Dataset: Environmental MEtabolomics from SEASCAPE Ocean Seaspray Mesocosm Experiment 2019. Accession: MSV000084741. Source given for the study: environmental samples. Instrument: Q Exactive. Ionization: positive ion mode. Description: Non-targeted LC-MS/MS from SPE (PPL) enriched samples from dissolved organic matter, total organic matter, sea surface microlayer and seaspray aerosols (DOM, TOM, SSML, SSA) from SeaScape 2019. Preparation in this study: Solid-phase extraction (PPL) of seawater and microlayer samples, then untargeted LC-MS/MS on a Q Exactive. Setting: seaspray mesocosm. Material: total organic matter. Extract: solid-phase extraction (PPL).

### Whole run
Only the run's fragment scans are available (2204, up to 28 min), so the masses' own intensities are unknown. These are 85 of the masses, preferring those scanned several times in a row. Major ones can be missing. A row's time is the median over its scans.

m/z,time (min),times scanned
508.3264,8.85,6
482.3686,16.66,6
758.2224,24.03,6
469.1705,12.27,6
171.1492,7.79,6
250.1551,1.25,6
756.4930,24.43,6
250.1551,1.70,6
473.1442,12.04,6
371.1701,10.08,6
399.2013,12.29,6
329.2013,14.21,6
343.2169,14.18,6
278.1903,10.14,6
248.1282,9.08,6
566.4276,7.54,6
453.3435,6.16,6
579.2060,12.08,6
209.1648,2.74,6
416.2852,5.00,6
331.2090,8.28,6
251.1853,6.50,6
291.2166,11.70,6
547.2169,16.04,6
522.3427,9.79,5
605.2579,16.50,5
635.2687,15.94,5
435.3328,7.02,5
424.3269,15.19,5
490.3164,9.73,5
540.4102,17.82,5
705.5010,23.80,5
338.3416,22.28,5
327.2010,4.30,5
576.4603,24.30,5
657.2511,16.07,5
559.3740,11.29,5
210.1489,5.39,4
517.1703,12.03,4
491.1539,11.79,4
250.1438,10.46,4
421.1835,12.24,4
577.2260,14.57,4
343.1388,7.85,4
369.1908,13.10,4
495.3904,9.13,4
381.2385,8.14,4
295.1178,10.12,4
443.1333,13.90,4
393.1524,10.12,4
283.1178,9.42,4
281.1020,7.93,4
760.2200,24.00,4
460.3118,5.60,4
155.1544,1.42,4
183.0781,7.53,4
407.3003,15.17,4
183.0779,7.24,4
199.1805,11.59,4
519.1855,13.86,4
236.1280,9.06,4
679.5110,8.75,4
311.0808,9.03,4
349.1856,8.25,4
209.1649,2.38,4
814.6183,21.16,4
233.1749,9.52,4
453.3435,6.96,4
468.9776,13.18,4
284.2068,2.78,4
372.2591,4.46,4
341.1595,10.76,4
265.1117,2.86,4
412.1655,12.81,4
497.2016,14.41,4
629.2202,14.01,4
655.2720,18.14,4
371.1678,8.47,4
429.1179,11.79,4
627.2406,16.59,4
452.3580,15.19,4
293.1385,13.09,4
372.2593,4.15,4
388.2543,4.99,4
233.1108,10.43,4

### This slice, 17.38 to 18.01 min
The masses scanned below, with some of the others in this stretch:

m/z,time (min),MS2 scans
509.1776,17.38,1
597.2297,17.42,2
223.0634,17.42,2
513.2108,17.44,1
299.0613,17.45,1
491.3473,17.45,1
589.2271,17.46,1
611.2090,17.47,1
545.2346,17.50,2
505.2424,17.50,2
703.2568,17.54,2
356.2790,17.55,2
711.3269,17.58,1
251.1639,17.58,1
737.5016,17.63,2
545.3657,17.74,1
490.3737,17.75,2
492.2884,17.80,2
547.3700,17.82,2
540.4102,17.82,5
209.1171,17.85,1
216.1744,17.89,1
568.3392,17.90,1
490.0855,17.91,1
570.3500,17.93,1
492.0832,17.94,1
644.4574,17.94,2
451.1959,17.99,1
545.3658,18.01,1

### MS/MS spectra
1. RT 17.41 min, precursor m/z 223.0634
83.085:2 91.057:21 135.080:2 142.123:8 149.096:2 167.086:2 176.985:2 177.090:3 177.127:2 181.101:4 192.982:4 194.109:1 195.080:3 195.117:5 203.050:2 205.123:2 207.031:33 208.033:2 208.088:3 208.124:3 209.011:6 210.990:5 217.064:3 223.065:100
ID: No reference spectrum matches. Formula: undetermined. Low-mass fragments fit 135.080 C9H11O+, 83.085 C6H11+.

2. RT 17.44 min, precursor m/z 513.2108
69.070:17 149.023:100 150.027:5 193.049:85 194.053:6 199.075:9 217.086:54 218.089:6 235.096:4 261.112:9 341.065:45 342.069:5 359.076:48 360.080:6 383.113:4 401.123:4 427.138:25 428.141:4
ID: Tentative composition C28H33O9+.
Peaks: 69.070 C5H9+; 149.023 C8H5O3+; 193.049 C10H9O4+; 199.075 C13H11O2+; 217.086 C13H13O3+; 235.096 C13H15O4+; 261.112 C15H17O4+; 341.065 C18H13O7+ (loss of C10H20O2); 359.076 C18H15O8+ (loss of C10H18O); 383.113 C21H19O7+ (loss of C7H14O2); 427.138 C23H23O8+ (loss of C5H10O)

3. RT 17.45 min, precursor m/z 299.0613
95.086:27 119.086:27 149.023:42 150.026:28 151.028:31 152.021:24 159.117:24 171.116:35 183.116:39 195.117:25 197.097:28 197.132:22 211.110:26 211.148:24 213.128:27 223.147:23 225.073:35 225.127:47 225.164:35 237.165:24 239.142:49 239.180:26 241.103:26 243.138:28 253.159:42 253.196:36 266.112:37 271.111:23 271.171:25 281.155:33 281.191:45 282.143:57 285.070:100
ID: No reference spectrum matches. Formula: undetermined. Low-mass fragments fit 95.086 C7H11+.

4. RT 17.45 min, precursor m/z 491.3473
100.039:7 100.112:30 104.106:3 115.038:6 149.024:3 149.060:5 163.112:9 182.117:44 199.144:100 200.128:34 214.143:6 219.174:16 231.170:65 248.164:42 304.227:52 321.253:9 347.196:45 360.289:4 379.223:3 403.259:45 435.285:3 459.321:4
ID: Likely formula C28H46N2O5 ([M+H]+, ion C28H47N2O5+).
Peaks: 100.039 C4H6NO2+; 100.112 C6H14N+; 115.038 C5H7O3+; 149.060 C9H9O2+; 163.112 C11H15O+; 182.117 C10H16NO2+; 199.144 C10H19N2O2+; 200.128 C10H18NO3+; 214.143 C11H20NO3+; 219.174 C15H23O+; 231.170 C11H23N2O3+; 248.164 C15H22NO2+; 304.227 C19H30NO2+ (loss of C9H17NO3); 321.253 C19H33N2O2+ (loss of C9H14O3); 347.196 C19H27N2O4+ (loss of C9H20O); 360.289 C23H38NO2+ (loss of C5H9NO3); 403.259 C23H35N2O4+ (loss of C5H12O); 459.321 C27H43N2O4+ (loss of CH4O)
Ranked candidates for C28H46N2O5 [M+H]+: COC(=O)CCC(=O)NCCCCCCNC(=O)CCc1cc(C(C)(C)C)c(O)c(C(C)(C)C)c1 (in silico) (0.13); none of these (0.87)

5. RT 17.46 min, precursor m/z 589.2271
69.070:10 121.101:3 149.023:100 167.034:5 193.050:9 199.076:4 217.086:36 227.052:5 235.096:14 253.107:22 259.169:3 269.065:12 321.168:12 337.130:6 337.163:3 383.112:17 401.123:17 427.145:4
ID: Likely formula C30H36O12 ([M+H]+, ion C30H37O12+).
Peaks: 69.070 C5H9+; 149.023 C8H5O3+; 167.034 C8H7O4+; 193.050 C10H9O4+; 217.086 C13H13O3+; 235.096 C13H15O4+; 253.107 C13H17O5+; 269.065 C12H13O7+; 383.112 C21H19O7+; 401.123 C21H21O8+ (loss of C9H16O4)

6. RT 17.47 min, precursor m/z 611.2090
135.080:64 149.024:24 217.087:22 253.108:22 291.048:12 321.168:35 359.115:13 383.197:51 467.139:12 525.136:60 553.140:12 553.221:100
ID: Comes out with scan 5, and together they fit one molecule, C30H36O12, as [M+H]+ there and [M+Na]+ here. The ion is then C30H36NaO12+.
Peaks: 135.080 C9H11O+; 149.024 C8H5O3+; 217.087 C13H13O3+; 253.108 C13H17O5+; 291.048 C12H12NaO7+; 321.168 C16H26NaO5+; 525.136 C25H26NaO11+ (loss of C5H10O)

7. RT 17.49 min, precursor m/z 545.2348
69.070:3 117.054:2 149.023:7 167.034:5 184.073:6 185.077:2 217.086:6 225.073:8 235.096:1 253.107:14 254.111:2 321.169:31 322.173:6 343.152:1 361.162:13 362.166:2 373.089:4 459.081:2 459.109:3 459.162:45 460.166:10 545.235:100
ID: Likely formula C27H38O10 ([M+Na]+, ion C27H38NaO10+).
Peaks: 69.070 C5H9+; 117.054 C5H9O3+; 149.023 C8H5O3+; 167.034 C8H7O4+; 217.086 C13H13O3+; 225.073 C9H14NaO5+; 253.107 C13H17O5+; 321.169 C18H25O5+; 361.162 C18H26NaO6+ (loss of C9H12O4); 373.089 C17H18NaO8+ (loss of C10H20O2); 459.162 C22H28NaO9+ (loss of C5H10O); 545.235 C27H38NaO10+ precursor

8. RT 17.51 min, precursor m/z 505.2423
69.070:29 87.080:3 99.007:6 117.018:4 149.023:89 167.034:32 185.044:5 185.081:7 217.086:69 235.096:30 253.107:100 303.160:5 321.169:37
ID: Elutes with scan 7, and together they fit one molecule, C27H38O10, as [M+Na]+ there and [M+H-H2O]+ here. The ion is then C27H37O9+.
Peaks: 69.070 C5H9+; 99.007 C4H3O3+; 117.018 C4H5O4+; 149.023 C8H5O3+; 167.034 C8H7O4+; 185.044 C8H9O5+; 185.081 C9H13O4+; 217.086 C13H13O3+; 235.096 C13H15O4+; 253.107 C13H17O5+; 303.160 C18H23O4+; 321.169 C18H25O5+ (loss of C9H12O4)

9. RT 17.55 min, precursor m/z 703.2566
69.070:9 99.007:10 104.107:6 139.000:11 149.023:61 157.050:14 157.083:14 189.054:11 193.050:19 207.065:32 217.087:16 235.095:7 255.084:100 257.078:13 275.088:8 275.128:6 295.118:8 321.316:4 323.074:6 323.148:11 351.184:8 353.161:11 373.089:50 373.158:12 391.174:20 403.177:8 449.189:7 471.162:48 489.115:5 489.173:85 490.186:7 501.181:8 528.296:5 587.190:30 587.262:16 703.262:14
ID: Likely formula C33H44O15 ([M+Na]+, ion C33H44NaO15+).
Peaks: 69.070 C5H9+; 99.007 C4H3O3+; 139.000 C4H4NaO4+; 149.023 C8H5O3+; 157.050 C7H9O4+; 157.083 C6H14NaO3+; 189.054 C11H9O3+; 193.050 C10H9O4+; 207.065 C11H11O4+; 235.095 C13H15O4+; 255.084 C10H16NaO6+; 257.078 C13H14NaO4+; 275.088 C13H16NaO5+; 275.128 C16H19O4+; 295.118 C15H19O6+; 323.074 C13H16NaO8+; 323.148 C17H23O6+; 353.161 C18H25O7+; 373.089 C17H18NaO8+; 373.158 C28H21O+; 391.174 C19H28NaO7+; 471.162 C23H28NaO9+; 489.173 C23H30NaO10+; 703.262 C33H44NaO15+ precursor

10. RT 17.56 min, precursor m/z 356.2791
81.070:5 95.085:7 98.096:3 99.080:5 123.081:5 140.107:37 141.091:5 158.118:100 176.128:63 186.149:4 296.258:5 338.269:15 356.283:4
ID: Level 3: related to the [M+H]+ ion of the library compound, CC(C)CC1NC(=O)CCCCCCCC(C)OC(=O)CC1O, with +C2H4 (+28.0313 Da). Ion C20H38NO4+, neutral C20H37NO4. The scaffold is a hypothesis.
Peaks: 123.081 C8H11O+; 140.107 C8H14NO+; 158.118 C8H16NO2+ (loss of C12H22O2); 176.128 C8H18NO3+ (loss of C12H20O); 186.149 C10H20NO2+ (loss of C10H18O2); 338.269 C20H36NO3+ (loss of H2O); 356.283 C20H38NO4+ precursor

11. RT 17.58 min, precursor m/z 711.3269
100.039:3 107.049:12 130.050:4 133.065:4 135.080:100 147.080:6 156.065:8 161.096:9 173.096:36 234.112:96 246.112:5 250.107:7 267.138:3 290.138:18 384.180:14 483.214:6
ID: Tentative composition C41H47N2O9+.
Peaks: 107.049 C7H7O+; 135.080 C9H11O+; 147.080 C10H11O+; 156.065 C7H10NO3+; 161.096 C11H13O+; 173.096 C12H13O+; 234.112 C13H16NO3+; 246.112 C14H16NO3+; 250.107 C13H16NO4+; 290.138 C16H20NO4+; 384.180 C22H26NO5+; 483.214 C26H31N2O7+

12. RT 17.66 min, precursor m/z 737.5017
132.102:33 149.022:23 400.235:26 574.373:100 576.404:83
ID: Tentative composition C36H74NaO13+. Another ion of the same compound would help confirm this.

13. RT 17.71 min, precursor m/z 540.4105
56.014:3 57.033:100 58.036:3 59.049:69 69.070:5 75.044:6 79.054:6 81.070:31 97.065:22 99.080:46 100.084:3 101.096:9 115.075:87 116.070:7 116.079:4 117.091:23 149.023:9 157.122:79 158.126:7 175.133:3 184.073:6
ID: Likely formula C27H54O9 ([M+NH4]+, ion C27H58NO9+). Likely class: Organooxygen compounds.
Peaks: 57.033 C3H5O+; 59.049 C3H7O+; 69.070 C5H9+; 75.044 C3H7O2+; 79.054 C6H7+; 81.070 C6H9+; 97.065 C6H9O+; 99.080 C6H11O+; 101.096 C6H13O+; 115.075 C6H11O2+; 117.091 C6H13O2+; 149.023 C8H5O3+; 157.122 C9H17O2+
Ranked candidates for C27H54O9 [M+NH4]+: C=CCOCC(C)OCC(C)OCC(C)OCC(C)OCC(C)OCC(C)OCC(C)OCC(C)O (in silico) (0.19); C=CCOC(C)COC(C)COC(C)COC(C)COC(C)COC(C)COC(C)COC(C)CO (in silico) (0.03); none of these (0.78)

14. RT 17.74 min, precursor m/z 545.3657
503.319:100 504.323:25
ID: Appears at about the same time as scan 13, and the two masses fit one molecule, C27H54O9, as [M+NH4]+ there and [M+Na]+ here. That would make the ion C27H54NaO9+.
Peaks: 503.319 C24H48NaO9+ (loss of C3H6)

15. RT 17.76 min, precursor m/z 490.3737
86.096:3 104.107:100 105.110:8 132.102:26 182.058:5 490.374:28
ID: [M+H]+ of C26H51NO7; probably LDGCC 16:0, CCCCCCCCCCCCCCCC(=O)OCC(O)COC(OCC[N+](C)(C)C)C(=O)[O-] or a near isomer.
Peaks: 104.107 C5H14NO+; 132.102 C6H14NO2+; 490.374 C26H52NO7+ precursor

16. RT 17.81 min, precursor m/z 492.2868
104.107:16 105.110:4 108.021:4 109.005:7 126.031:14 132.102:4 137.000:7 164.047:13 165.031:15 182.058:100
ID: Tentative composition C27H43NO5P+. Another ion of the same compound would help confirm this.
Peaks: 104.107 C5H14NO+; 109.005 C2H6O3P+; 126.031 C2H9NO3P+; 132.102 C6H14NO2+; 137.000 C3H6O4P+; 164.047 C5H11NO3P+; 165.031 C5H10O4P+; 182.058 C5H13NO4P+

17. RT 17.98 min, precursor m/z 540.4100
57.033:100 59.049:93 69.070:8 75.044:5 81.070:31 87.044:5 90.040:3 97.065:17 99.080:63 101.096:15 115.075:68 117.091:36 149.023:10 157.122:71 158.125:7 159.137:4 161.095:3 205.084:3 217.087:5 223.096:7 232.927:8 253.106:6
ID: Likely formula C27H54O9 ([M+NH4]+, ion C27H58NO9+). Likely class: Organooxygen compounds.
Peaks: 57.033 C3H5O+; 59.049 C3H7O+; 69.070 C5H9+; 75.044 C3H7O2+; 81.070 C6H9+; 87.044 C4H7O2+; 97.065 C6H9O+; 99.080 C6H11O+; 101.096 C6H13O+; 115.075 C6H11O2+; 117.091 C6H13O2+; 149.023 C8H5O3+; 157.122 C9H17O2+; 217.087 C13H13O3+; 223.096 C12H15O4+; 253.106 C13H17O5+
Ranked candidates for C27H54O9 [M+NH4]+: C=CCOCC(C)OCC(C)OCC(C)OCC(C)OCC(C)OCC(C)OCC(C)OCC(C)O (in silico) (0.19); C=CCOC(C)COC(C)COC(C)COC(C)COC(C)COC(C)COC(C)COC(C)CO (in silico) (0.03); none of these (0.78)

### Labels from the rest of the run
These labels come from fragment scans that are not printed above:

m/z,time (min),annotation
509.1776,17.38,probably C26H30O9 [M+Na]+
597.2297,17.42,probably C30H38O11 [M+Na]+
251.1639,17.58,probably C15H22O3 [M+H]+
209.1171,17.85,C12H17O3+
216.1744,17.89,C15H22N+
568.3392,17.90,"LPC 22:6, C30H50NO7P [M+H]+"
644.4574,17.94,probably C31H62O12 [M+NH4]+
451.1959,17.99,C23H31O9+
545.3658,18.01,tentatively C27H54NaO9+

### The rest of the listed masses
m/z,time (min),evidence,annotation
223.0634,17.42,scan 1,unassigned
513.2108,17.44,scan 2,tentatively C28H33O9+
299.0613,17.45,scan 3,unassigned
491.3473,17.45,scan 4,probably C28H46N2O5 [M+H]+
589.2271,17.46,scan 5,probably C30H36O12 [M+H]+
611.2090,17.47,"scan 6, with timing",probably [M+Na]+ of the molecule that gives 589.2271 (C30H36O12)
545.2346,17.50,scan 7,probably C27H38O10 [M+Na]+
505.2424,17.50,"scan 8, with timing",probably [M+H-H2O]+ of the molecule that gives 545.2346 (C27H38O10)
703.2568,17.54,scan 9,probably C33H44O15 [M+Na]+
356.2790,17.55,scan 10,probably C20H37NO4 [M+H]+
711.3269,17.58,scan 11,tentatively C41H47N2O9+
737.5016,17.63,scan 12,tentatively C36H74NaO13+
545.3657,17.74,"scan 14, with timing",probably [M+Na]+ of the molecule that gives 540.4102 (C27H54O9)
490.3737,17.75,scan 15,"likely LDGCC 16:0 or an isomer, C26H51NO7 [M+H]+"
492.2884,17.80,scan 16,tentatively C27H43NO5P+
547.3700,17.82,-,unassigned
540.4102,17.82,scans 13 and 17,probably C27H54O9 [M+NH4]+
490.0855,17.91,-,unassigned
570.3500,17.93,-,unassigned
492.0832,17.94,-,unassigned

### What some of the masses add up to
- At 17.46 min, 2 masses probably come from one molecule, C30H36O12: 589.2271 [M+H]+ and 611.2090 [M+Na]+.
- At 17.50 min, 2 masses probably come from one molecule, C27H38O10: 545.2346 [M+Na]+ and 505.2424 [M+H-H2O]+.
- At 17.82 min, 2 masses probably come from one molecule, C27H54O9: 540.4102 [M+NH4]+ and 545.3657 [M+Na]+.